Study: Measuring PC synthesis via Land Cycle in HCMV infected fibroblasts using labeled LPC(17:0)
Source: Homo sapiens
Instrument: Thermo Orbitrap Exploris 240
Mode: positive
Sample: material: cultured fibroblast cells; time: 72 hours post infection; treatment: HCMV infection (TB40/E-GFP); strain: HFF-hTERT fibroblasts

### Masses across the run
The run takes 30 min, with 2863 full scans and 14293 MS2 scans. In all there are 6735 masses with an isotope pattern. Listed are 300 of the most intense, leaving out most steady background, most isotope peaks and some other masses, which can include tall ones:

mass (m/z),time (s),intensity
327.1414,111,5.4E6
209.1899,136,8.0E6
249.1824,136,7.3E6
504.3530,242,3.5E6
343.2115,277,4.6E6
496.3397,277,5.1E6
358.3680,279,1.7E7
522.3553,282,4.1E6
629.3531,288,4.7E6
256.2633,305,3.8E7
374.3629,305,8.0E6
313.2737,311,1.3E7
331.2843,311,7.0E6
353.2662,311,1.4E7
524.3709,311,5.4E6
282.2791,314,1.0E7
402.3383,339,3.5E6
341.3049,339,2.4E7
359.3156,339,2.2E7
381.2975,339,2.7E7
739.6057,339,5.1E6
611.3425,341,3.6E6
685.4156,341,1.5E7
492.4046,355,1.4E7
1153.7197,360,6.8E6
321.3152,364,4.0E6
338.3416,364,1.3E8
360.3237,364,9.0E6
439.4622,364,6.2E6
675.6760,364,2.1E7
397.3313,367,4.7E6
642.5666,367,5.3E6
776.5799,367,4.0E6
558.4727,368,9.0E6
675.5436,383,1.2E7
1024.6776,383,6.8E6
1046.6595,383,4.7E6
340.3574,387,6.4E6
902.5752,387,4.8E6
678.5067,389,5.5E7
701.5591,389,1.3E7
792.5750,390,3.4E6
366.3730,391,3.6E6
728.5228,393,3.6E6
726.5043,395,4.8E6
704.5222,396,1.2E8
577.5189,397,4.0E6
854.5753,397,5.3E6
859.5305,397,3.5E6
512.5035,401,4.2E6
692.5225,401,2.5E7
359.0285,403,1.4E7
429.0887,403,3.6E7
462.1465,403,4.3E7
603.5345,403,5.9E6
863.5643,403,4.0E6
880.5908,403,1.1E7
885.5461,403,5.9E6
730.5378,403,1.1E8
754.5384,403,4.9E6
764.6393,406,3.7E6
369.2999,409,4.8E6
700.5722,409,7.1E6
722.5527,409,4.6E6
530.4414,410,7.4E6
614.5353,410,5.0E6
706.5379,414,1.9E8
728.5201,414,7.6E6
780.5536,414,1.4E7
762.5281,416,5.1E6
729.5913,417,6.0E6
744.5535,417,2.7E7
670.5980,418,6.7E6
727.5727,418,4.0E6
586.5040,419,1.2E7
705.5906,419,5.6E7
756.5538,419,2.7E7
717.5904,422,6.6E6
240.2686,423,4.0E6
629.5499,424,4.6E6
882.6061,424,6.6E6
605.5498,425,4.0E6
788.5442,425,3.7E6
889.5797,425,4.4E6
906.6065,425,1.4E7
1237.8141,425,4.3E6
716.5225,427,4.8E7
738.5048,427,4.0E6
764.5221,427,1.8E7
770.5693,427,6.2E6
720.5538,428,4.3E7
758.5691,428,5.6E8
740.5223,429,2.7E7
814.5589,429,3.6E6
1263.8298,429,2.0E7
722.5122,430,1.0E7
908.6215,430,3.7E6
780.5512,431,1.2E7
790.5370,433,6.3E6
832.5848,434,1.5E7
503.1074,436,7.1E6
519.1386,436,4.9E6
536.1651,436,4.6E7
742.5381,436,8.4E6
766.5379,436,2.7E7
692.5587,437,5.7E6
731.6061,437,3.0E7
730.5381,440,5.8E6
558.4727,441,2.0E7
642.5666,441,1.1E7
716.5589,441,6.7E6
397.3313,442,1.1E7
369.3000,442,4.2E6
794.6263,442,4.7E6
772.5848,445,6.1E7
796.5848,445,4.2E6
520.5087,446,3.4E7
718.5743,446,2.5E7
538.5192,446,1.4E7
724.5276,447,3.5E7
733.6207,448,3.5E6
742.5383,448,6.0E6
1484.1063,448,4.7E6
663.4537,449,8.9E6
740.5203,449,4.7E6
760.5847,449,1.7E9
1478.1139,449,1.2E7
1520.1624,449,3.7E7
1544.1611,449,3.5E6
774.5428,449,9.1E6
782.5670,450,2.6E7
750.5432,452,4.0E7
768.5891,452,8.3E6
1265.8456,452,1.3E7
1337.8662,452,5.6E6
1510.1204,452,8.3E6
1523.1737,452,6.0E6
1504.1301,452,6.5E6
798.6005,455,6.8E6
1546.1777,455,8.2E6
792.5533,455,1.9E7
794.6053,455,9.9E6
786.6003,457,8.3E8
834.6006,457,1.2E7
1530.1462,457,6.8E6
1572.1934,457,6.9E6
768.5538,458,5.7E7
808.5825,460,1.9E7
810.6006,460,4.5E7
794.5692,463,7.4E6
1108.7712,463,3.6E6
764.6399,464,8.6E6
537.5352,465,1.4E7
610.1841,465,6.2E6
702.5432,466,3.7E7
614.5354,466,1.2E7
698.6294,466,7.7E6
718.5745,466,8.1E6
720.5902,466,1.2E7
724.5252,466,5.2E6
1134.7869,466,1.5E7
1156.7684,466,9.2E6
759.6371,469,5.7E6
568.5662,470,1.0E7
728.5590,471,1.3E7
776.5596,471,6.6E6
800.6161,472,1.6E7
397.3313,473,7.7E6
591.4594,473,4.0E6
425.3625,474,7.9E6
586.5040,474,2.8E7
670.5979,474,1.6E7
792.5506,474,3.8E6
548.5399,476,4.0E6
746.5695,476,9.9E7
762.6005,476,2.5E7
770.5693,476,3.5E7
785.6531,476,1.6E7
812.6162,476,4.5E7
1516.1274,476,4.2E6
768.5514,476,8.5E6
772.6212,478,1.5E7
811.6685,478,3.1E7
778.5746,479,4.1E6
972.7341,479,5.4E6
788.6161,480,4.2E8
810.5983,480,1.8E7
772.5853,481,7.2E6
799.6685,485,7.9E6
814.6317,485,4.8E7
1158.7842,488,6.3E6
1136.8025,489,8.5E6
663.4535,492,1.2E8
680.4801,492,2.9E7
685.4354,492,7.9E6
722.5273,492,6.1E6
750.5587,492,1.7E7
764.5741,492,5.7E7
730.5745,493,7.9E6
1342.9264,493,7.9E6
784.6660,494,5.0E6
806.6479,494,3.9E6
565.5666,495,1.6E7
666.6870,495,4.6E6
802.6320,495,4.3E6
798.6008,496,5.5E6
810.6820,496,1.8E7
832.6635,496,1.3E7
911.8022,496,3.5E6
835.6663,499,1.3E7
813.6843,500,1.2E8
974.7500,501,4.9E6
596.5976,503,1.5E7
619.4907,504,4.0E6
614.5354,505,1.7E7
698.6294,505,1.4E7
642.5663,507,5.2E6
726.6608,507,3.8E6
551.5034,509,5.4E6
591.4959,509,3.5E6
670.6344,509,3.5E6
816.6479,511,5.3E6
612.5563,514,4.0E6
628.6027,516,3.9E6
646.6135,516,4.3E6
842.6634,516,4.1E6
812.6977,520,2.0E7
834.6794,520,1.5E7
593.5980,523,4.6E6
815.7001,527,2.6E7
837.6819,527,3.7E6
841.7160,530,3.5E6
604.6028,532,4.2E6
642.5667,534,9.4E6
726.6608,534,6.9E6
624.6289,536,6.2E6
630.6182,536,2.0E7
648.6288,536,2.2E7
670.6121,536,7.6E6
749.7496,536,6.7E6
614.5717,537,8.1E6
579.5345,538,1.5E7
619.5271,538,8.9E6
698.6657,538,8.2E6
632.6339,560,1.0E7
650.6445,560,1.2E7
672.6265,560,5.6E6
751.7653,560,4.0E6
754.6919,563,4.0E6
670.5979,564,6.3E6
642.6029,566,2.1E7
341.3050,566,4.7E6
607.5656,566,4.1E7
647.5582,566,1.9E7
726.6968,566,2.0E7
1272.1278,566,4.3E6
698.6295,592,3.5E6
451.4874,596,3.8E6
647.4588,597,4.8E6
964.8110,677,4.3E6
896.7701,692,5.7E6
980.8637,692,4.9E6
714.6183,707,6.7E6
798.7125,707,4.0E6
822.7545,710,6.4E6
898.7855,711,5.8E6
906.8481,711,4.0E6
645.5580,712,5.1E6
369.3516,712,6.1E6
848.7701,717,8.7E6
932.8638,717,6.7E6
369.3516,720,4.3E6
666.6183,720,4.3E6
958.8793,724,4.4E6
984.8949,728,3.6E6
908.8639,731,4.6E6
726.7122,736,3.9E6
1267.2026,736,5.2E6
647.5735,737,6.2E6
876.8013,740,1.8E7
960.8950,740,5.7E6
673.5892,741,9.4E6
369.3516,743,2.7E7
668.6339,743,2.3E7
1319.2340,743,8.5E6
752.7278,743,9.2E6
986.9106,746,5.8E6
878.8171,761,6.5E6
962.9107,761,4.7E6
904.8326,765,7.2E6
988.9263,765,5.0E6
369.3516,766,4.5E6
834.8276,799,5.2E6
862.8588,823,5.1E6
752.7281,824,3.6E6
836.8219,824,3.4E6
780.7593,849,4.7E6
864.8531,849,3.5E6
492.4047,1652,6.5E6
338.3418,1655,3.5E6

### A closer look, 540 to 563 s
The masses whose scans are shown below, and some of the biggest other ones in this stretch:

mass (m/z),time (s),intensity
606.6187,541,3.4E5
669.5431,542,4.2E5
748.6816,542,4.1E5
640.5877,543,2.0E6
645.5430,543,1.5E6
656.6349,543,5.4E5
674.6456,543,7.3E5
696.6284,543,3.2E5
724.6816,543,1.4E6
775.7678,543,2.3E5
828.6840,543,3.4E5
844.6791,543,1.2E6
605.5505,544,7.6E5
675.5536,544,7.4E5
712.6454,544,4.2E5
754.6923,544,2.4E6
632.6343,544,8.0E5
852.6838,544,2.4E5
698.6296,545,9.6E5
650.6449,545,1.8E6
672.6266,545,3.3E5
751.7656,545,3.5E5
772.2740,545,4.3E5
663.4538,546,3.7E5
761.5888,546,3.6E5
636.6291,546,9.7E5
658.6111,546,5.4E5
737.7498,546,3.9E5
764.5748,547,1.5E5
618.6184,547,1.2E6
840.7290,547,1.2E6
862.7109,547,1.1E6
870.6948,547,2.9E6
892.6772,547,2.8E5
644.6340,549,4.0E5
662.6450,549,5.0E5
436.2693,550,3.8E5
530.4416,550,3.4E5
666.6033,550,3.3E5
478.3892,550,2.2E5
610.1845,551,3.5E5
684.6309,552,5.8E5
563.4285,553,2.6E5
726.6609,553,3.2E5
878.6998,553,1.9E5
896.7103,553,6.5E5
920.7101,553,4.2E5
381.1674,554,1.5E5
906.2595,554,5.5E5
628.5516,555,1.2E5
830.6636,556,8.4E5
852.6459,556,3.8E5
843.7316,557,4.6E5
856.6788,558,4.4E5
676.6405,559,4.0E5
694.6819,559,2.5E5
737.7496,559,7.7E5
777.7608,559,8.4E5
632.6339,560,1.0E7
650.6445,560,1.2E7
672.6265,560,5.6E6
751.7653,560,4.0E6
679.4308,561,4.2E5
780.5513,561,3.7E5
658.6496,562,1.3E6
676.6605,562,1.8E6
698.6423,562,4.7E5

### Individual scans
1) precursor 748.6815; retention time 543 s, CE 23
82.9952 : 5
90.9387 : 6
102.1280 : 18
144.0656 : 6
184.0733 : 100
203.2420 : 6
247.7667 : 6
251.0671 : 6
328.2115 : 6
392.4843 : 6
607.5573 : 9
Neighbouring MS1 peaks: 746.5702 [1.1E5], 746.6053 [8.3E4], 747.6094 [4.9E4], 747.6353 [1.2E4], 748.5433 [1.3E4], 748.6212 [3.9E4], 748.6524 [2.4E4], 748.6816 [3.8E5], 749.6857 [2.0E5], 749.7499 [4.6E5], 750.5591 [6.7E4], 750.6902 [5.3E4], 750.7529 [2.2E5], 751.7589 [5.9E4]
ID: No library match. No formula scored well.

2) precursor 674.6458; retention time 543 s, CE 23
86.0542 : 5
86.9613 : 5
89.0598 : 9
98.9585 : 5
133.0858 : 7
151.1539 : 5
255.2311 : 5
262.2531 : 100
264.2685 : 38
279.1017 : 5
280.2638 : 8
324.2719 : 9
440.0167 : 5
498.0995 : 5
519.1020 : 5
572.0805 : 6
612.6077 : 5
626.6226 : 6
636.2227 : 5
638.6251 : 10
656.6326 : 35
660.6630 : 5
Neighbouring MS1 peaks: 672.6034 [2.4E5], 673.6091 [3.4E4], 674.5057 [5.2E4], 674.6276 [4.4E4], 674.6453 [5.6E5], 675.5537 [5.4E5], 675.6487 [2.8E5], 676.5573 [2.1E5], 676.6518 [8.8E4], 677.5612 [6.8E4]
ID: A weak lead: Cer 44:3;O2, C44H83NO3, [M+H]+.
Fragment ions: 656.6326 = C44H82NO2+; 626.6226 = C43H80NO+; 612.6077 = C42H78NO+; 280.2638 = C18H34NO+; 264.2685 = C18H34N+; 262.2531 = C18H32N+; 255.2311 = C16H31O2+

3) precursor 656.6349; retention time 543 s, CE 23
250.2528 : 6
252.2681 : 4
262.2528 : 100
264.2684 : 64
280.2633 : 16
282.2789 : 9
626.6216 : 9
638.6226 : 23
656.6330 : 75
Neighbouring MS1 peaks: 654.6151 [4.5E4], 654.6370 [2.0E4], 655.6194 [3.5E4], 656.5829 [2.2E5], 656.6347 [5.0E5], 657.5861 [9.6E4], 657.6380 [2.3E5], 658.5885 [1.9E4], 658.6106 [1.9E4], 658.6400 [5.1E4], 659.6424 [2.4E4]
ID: Elutes with scan 2, and together they fit one molecule, C44H83NO3, as [M+H]+ there and [M+H-H2O]+ here. The ion is then C44H82NO2+.
Fragment ions: 656.6330 = C44H82NO2+ (precursor); 638.6226 = C44H80NO+; 626.6216 = C43H80NO+; 282.2789 = C18H36NO+; 280.2633 = C18H34NO+; 264.2684 = C18H34N+; 262.2528 = C18H32N+; 252.2681 = C17H34N+; 250.2528 = C17H32N+

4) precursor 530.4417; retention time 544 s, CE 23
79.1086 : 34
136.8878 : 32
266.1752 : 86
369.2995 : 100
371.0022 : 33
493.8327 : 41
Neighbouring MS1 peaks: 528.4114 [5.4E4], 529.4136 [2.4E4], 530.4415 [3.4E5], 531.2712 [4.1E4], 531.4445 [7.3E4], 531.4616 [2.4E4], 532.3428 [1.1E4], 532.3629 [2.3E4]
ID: Tentative composition C30H60NO6+.
Fragment ions: 369.2995 = C22H41O4+; 266.1752 = C15H24NO3+

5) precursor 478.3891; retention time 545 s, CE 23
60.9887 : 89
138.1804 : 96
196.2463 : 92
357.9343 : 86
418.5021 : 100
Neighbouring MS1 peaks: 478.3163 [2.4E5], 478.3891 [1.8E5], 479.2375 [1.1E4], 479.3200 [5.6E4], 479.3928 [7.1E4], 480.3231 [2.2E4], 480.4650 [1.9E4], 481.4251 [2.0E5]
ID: Tentative composition C29H52NO4+. Much of the strong signal is not assigned to this ion. The spectrum may be mixed.

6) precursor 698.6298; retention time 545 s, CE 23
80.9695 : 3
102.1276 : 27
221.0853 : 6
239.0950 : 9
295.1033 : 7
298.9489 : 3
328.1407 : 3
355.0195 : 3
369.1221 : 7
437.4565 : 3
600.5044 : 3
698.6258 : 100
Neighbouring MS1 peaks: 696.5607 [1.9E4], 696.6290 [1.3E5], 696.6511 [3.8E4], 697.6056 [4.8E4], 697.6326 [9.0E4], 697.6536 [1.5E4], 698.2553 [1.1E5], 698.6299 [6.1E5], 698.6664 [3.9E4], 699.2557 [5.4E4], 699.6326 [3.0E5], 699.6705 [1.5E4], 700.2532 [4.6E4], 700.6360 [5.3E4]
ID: Tentative composition C42H84NO6+. A better scan would help confirm this.

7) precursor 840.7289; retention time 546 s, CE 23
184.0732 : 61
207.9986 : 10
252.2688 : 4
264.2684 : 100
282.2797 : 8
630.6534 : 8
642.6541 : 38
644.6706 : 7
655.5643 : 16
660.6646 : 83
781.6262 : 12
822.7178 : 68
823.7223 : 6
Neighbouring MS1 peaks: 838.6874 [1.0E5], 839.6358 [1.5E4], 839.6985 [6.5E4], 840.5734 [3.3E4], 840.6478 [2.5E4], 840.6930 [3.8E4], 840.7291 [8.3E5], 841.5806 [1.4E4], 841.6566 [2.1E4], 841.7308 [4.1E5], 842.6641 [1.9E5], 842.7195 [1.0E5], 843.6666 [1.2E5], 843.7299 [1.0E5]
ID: HexCer 18:1;O2/26:0, C50H97NO8, [M+H]+; hexosylceramide by its class-specific fragments.
Fragment ions: 822.7178 = C50H96NO7+; 660.6646 = C44H86NO2+; 644.6706 = C44H86NO+; 642.6541 = C44H84NO+; 630.6534 = C43H84NO+; 282.2797 = C18H36NO+; 264.2684 = C18H34N+; 252.2688 = C17H34N+

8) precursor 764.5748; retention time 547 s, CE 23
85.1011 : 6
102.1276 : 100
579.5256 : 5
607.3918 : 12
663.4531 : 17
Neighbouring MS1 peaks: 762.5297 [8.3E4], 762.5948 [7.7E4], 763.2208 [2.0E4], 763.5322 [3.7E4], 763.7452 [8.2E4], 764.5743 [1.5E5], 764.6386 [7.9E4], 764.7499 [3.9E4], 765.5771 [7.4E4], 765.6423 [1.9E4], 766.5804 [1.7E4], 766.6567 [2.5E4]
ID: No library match. No formula scored well.

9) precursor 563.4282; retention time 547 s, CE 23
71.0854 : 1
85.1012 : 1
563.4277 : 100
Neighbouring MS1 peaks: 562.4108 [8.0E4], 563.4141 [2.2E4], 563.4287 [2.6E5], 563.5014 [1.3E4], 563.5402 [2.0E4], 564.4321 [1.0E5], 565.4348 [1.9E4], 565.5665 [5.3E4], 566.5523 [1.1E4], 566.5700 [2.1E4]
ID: Tentative composition C32H60NaO6+.
Fragment ions: 563.4277 = C32H60NaO6+ (precursor); 85.1012 = C6H13+; 71.0854 = C5H11+

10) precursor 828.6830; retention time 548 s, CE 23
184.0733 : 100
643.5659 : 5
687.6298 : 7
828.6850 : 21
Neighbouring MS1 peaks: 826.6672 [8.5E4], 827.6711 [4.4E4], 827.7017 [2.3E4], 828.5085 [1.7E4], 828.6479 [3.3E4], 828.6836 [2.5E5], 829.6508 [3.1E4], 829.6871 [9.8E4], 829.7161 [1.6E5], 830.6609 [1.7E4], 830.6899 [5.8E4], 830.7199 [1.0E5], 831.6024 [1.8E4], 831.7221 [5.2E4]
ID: ether phosphatidylcholine; PC O-40:2; C48H94NO7P; [M+H]+.
Fragment ions: 828.6850 = C48H95NO7P+ (precursor); 687.6298 = C45H83O4+; 184.0733 = C5H15NO4P+

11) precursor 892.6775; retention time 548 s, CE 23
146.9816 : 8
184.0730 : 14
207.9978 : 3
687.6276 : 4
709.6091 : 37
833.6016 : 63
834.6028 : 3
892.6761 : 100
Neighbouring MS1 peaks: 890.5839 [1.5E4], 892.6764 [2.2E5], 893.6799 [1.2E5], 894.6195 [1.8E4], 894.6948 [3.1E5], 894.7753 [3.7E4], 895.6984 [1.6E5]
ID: C50H96NNaO8P+; most likely C50H96NO8P as [M+Na]+. No structure assigned.
Fragment ions: 892.6761 = C50H96NNaO8P+ (precursor); 833.6016 = C47H87NaO8P+; 207.9978 = C3H8NNaO6P+; 146.9816 = C2H5NaO4P+

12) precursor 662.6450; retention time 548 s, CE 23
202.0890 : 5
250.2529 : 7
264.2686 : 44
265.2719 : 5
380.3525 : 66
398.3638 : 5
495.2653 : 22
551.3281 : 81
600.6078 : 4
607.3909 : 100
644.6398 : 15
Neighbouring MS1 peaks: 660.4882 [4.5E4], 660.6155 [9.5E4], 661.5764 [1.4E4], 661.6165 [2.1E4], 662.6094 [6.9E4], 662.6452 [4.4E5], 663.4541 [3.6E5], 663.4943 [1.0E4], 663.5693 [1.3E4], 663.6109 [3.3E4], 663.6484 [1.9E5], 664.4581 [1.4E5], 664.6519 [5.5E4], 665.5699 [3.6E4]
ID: Level 3: Cer 18:1;O2/25:1 | C43H83NO3 | [M+H]+.
Fragment ions: 600.6078 = C41H78NO+; 398.3638 = C24H48NO3+; 380.3525 = C24H46NO2+; 264.2686 = C18H34N+; 250.2529 = C17H32N+

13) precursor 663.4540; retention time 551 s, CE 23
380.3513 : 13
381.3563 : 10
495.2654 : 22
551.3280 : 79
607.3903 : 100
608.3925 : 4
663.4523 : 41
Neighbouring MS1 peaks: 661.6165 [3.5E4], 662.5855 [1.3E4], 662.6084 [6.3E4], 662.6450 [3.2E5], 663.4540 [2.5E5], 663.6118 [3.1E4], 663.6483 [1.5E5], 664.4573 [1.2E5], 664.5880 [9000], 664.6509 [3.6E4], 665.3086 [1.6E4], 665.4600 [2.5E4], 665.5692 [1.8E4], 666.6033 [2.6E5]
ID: Likely Tris(2,4-di-tert-butylphenyl)phosphate, CC(C)(C)c1ccc(OP(=O)(Oc2ccc(C(C)(C)C)cc2C(C)(C)C)Oc2ccc(C(C)(C)C)cc2C(C)(C)C)c(C(C)(C)C)c1 (C42H63O4P, [M+H]+). Likely class: Organic phosphoric acids and derivatives.
Fragment ions: 663.4523 = C42H64O4P+ (precursor); 607.3903 = C38H56O4P+; 551.3280 = C34H48O4P+; 495.2654 = C30H40O4P+
Chance of each structure for C42H63O4P [M+H]+: Tris(2,4-di-tert-butylphenyl)phosphate, CC(C)(C)c1ccc(OP(=O)(Oc2ccc(C(C)(C)C)cc2C(C)(C)C)Oc2ccc(C(C)(C)C)cc2C(C)(C)C)c(C(C)(C)C)c1, p=0.78; none of these, p=0.22

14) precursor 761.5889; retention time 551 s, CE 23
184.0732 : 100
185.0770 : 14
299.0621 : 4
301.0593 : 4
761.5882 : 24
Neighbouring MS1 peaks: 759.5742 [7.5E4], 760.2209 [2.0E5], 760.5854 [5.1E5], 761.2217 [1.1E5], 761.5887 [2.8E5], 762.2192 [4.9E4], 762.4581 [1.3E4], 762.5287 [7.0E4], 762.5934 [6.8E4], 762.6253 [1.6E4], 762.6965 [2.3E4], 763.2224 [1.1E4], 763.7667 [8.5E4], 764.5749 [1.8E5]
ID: [M+H]+ of PC 34:1, C42H82NO8P. The selected precursor is its M+1 isotope peak.

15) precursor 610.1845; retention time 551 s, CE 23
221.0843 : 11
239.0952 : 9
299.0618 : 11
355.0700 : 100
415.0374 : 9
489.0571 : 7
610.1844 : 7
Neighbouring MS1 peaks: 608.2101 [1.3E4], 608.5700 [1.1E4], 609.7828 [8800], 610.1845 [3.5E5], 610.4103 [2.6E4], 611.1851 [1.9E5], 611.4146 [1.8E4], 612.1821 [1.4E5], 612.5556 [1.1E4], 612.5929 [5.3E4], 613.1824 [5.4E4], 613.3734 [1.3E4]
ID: Reads as siloxane background ion.

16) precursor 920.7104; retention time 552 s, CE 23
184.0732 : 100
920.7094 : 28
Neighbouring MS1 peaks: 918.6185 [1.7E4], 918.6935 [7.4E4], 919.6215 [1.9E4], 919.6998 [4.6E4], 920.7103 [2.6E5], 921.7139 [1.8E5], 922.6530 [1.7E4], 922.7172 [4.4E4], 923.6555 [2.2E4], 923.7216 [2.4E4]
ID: C54H99NO8P+; most likely C54H98NO8P as [M+H]+. No structure assigned.
Fragment ions: 920.7094 = C54H99NO8P+ (precursor); 184.0732 = C5H15NO4P+

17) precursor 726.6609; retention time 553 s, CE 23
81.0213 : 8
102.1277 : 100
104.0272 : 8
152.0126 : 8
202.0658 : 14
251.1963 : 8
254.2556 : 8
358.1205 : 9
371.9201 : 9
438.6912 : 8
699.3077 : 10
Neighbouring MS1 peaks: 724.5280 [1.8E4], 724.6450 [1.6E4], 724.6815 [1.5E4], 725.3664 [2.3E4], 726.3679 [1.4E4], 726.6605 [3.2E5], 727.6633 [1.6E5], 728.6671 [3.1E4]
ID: Tentative composition C44H88NO6+.

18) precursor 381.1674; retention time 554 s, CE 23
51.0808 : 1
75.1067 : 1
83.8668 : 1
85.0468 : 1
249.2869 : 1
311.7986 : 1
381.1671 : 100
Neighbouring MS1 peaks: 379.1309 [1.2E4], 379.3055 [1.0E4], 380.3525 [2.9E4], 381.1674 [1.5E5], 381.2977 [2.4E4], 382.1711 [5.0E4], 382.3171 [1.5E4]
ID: Tentative composition C21H26NaO5+. This ion alone may not settle the call.

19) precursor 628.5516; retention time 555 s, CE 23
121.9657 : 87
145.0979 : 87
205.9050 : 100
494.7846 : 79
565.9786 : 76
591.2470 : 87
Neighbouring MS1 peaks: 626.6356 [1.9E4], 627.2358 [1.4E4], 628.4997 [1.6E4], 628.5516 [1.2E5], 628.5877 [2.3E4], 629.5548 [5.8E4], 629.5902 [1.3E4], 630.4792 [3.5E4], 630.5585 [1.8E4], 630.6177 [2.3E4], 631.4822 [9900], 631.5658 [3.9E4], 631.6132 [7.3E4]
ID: Reads as inorganic or metal-containing ion.

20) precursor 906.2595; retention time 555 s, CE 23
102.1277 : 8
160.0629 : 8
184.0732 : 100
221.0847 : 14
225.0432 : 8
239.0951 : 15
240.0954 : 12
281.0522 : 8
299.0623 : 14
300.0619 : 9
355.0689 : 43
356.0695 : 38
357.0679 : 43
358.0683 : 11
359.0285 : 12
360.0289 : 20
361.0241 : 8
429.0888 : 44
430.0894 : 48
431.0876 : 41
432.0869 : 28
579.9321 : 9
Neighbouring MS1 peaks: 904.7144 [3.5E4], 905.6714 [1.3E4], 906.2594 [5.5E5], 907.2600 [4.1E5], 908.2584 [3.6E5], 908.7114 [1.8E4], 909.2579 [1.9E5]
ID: Reads as siloxane background ion. A better scan would help confirm this.

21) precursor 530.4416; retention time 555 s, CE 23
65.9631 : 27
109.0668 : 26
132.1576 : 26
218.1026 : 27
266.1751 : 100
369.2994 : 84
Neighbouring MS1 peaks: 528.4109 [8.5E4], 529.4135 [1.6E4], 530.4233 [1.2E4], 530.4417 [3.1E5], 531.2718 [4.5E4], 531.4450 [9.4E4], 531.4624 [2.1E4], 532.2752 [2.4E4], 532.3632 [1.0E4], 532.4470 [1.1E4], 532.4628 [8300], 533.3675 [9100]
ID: Tentative composition C30H60NO6+.
Fragment ions: 369.2994 = C22H41O4+; 266.1751 = C15H24NO3+; 218.1026 = C9H16NO5+

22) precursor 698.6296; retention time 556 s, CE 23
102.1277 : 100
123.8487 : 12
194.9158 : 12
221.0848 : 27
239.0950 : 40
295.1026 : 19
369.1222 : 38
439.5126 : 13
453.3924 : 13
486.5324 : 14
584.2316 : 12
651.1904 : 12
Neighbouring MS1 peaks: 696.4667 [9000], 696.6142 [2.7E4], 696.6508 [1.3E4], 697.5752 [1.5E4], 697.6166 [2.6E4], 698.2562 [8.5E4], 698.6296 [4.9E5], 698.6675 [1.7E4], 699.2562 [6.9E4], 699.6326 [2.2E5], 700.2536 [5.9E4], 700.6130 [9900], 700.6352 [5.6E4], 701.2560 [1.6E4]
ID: Tentative composition C42H84NO6+. A better scan would help confirm this.

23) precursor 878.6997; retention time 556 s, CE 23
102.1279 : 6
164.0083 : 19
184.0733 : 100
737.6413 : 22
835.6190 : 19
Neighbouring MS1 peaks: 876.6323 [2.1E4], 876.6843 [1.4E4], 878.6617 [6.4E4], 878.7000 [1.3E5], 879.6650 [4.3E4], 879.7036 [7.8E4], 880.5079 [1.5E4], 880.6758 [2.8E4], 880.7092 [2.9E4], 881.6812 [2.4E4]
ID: Level 3: PC O-44:5 | C52H96NO7P | [M+H]+. Sum composition; the individual chains are not resolved.
Fragment ions: 737.6413 = C42H90O7P+; 184.0733 = C5H15NO4P+; 102.1279 = C6H16N+

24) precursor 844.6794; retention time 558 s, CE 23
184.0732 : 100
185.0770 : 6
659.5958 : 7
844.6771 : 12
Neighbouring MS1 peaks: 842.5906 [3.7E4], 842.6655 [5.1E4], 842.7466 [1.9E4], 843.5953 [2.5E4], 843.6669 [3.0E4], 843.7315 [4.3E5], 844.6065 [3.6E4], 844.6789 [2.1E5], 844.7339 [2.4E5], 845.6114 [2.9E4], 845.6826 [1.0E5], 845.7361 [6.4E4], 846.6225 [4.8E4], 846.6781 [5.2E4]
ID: C48H95NO8P+; most likely C48H94NO8P as [M+H]+. No structure assigned. The spectrum may be mixed.
Fragment ions: 844.6771 = C48H95NO8P+ (precursor); 659.5958 = C43H79O4+; 184.0732 = C5H15NO4P+

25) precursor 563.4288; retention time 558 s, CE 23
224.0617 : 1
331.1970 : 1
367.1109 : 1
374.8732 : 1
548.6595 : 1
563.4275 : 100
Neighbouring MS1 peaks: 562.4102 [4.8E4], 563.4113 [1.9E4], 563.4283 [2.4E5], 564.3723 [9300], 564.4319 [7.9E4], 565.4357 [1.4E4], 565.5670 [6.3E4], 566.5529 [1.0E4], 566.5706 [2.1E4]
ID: Tentative composition C32H60NaO6+. A better scan would help confirm this.

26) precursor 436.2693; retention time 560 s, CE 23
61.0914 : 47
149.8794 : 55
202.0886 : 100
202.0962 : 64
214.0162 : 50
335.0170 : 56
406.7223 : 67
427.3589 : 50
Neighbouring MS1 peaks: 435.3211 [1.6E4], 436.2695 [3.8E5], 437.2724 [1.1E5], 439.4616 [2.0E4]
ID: Tentative composition C24H38NO6+. A better scan would help confirm this. Much of the strong signal is not assigned to this ion.

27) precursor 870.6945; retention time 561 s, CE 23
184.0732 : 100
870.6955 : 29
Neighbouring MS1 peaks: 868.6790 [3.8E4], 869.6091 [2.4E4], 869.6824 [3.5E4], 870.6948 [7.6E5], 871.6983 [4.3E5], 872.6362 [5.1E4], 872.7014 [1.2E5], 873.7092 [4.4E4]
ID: This mass peaks at the same time as that of scan 11, and together they fit one molecule, C50H96NO8P, as [M+Na]+ there and [M+H]+ here. [M+H]+ of PC 42:2, C50H96NO8P.
Fragment ions: 870.6955 = C50H97NO8P+ (precursor); 184.0732 = C5H15NO4P+

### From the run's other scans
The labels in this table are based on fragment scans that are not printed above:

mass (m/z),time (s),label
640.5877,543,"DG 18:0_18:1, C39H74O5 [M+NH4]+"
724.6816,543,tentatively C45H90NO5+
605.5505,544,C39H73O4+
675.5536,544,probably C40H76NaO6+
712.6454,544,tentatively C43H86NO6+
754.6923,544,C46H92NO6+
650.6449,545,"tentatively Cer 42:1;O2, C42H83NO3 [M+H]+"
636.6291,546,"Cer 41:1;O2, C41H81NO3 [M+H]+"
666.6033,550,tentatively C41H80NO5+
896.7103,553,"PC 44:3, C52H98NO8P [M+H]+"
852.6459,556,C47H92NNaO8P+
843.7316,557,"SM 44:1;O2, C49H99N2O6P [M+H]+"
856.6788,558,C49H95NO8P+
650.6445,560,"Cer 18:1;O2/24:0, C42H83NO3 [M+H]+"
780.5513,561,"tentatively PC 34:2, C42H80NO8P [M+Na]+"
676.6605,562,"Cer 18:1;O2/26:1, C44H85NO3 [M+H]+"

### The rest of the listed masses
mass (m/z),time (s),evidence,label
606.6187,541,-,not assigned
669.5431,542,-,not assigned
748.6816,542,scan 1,not assigned
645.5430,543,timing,probably [M+Na]+ of the molecule that gives 640.5877 (DG 18:0_18:1)
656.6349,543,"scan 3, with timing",probably [M+H-H2O]+ of the molecule that gives 674.6456 (tentatively Cer 44:3;O2)
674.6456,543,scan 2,"tentatively Cer 44:3;O2, C44H83NO3 [M+H]+"
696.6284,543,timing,probably [M+Na]+ of the molecule that gives 674.6456 (tentatively Cer 44:3;O2)
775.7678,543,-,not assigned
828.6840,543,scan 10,"PC O-40:2, C48H94NO7P [M+H]+"
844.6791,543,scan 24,probably C48H94NO8P [M+H]+ (the spectrum may be mixed)
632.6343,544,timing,probably [M+H-H2O]+ of the molecule that gives 650.6449 (tentatively Cer 42:1;O2)
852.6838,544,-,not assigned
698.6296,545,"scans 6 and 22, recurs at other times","tentatively C42H84NO6+ (perhaps background, or a peak's tail)"
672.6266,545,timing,probably [M+Na]+ of the molecule that gives 650.6449 (tentatively Cer 42:1;O2)
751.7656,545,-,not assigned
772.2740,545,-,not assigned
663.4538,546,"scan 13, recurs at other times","likely Tris(2,4-di-tert-butylphenyl)phosphate, C42H63O4P [M+H]+, usually a lab contaminant (perhaps background, or a peak's tail)"
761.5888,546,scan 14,perhaps an isotope peak of C42H83NO8P+
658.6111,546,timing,probably [M+Na]+ of the molecule that gives 636.6291 (Cer 41:1;O2)
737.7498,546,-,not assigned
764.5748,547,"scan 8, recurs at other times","not assigned (perhaps background, or a peak's tail)"
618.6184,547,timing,probably [M+H-H2O]+ of the molecule that gives 636.6291 (Cer 41:1;O2)
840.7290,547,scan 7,"HexCer 18:1;O2/26:0, C50H97NO8 [M+H]+"
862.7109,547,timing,probably [M+Na]+ of the molecule that gives 840.7290 (HexCer 18:1;O2/26:0)
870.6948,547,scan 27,"PC 42:2, C50H96NO8P [M+H]+"
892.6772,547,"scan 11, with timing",probably [M+Na]+ of the molecule that gives 870.6948 (PC 42:2)
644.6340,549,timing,probably [M+H-H2O]+ of the molecule that gives 662.6450 (Cer 18:1;O2/25:1)
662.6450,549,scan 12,"Cer 18:1;O2/25:1, C43H83NO3 [M+H]+"
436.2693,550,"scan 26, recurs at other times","tentatively C24H38NO6+ (the spectrum may be mixed) (perhaps background, or a peak's tail)"
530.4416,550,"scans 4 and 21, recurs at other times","tentatively C30H60NO6+ (perhaps background, or a peak's tail)"
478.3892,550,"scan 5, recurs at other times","tentatively C29H52NO4+ (the spectrum may be mixed) (perhaps background, or a peak's tail)"
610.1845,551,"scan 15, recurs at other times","probably a siloxane background ion (perhaps background, or a peak's tail)"
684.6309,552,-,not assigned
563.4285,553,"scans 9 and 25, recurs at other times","tentatively C32H60NaO6+ (perhaps background, or a peak's tail)"
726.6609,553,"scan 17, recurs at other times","tentatively C44H88NO6+ (perhaps background, or a peak's tail)"
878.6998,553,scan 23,"PC O-44:5, C52H96NO7P [M+H]+"
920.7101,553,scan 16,probably C54H98NO8P [M+H]+
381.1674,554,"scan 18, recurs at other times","tentatively C21H26NaO5+ (perhaps background, or a peak's tail)"
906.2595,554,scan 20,probably a siloxane background ion
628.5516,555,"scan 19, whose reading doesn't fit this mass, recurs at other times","not assigned (perhaps background, or a peak's tail)"
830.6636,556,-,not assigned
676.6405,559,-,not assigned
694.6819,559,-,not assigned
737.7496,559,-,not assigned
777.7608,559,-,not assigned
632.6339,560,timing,probably [M+H-H2O]+ of the molecule that gives 650.6445 (Cer 18:1;O2/24:0)
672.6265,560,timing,probably [M+Na]+ of the molecule that gives 650.6445 (Cer 18:1;O2/24:0)
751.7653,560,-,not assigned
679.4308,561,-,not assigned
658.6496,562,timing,probably [M+H-H2O]+ of the molecule that gives 676.6605 (Cer 18:1;O2/26:1)
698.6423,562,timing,probably [M+Na]+ of the molecule that gives 676.6605 (Cer 18:1;O2/26:1)

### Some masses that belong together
- At 543 s, 2 masses probably come from one molecule, DG 18:0_18:1 (C39H74O5): 640.5877 [M+NH4]+ and 645.5430 [M+Na]+.
- At 543 s, 3 masses probably come from one molecule, tentatively Cer 44:3;O2 (C44H83NO3): 674.6456 [M+H]+, 696.6284 [M+Na]+ and 656.6349 [M+H-H2O]+.
- At 545 s, 3 masses probably come from one molecule, tentatively Cer 42:1;O2 (C42H83NO3): 650.6449 [M+H]+, 672.6266 [M+Na]+ and 632.6343 [M+H-H2O]+.
- At 546 s, 3 masses probably come from one molecule, Cer 41:1;O2 (C41H81NO3): 636.6291 [M+H]+, 658.6111 [M+Na]+ and 618.6184 [M+H-H2O]+.
- At 547 s, 2 masses probably come from one molecule, PC 42:2 (C50H96NO8P): 870.6948 [M+H]+ and 892.6772 [M+Na]+.
- At 547 s, 2 masses probably come from one molecule, HexCer 18:1;O2/26:0 (C50H97NO8): 840.7290 [M+H]+ and 862.7109 [M+Na]+.
- At 549 s, 2 masses probably come from one molecule, Cer 18:1;O2/25:1 (C43H83NO3): 662.6450 [M+H]+ and 644.6340 [M+H-H2O]+.
- At 560 s, 3 masses probably come from one molecule, Cer 18:1;O2/24:0 (C42H83NO3): 650.6445 [M+H]+, 672.6265 [M+Na]+ and 632.6339 [M+H-H2O]+.
- At 562 s, 3 masses probably come from one molecule, Cer 18:1;O2/26:1 (C44H85NO3): 676.6605 [M+H]+, 698.6423 [M+Na]+ and 658.6496 [M+H-H2O]+.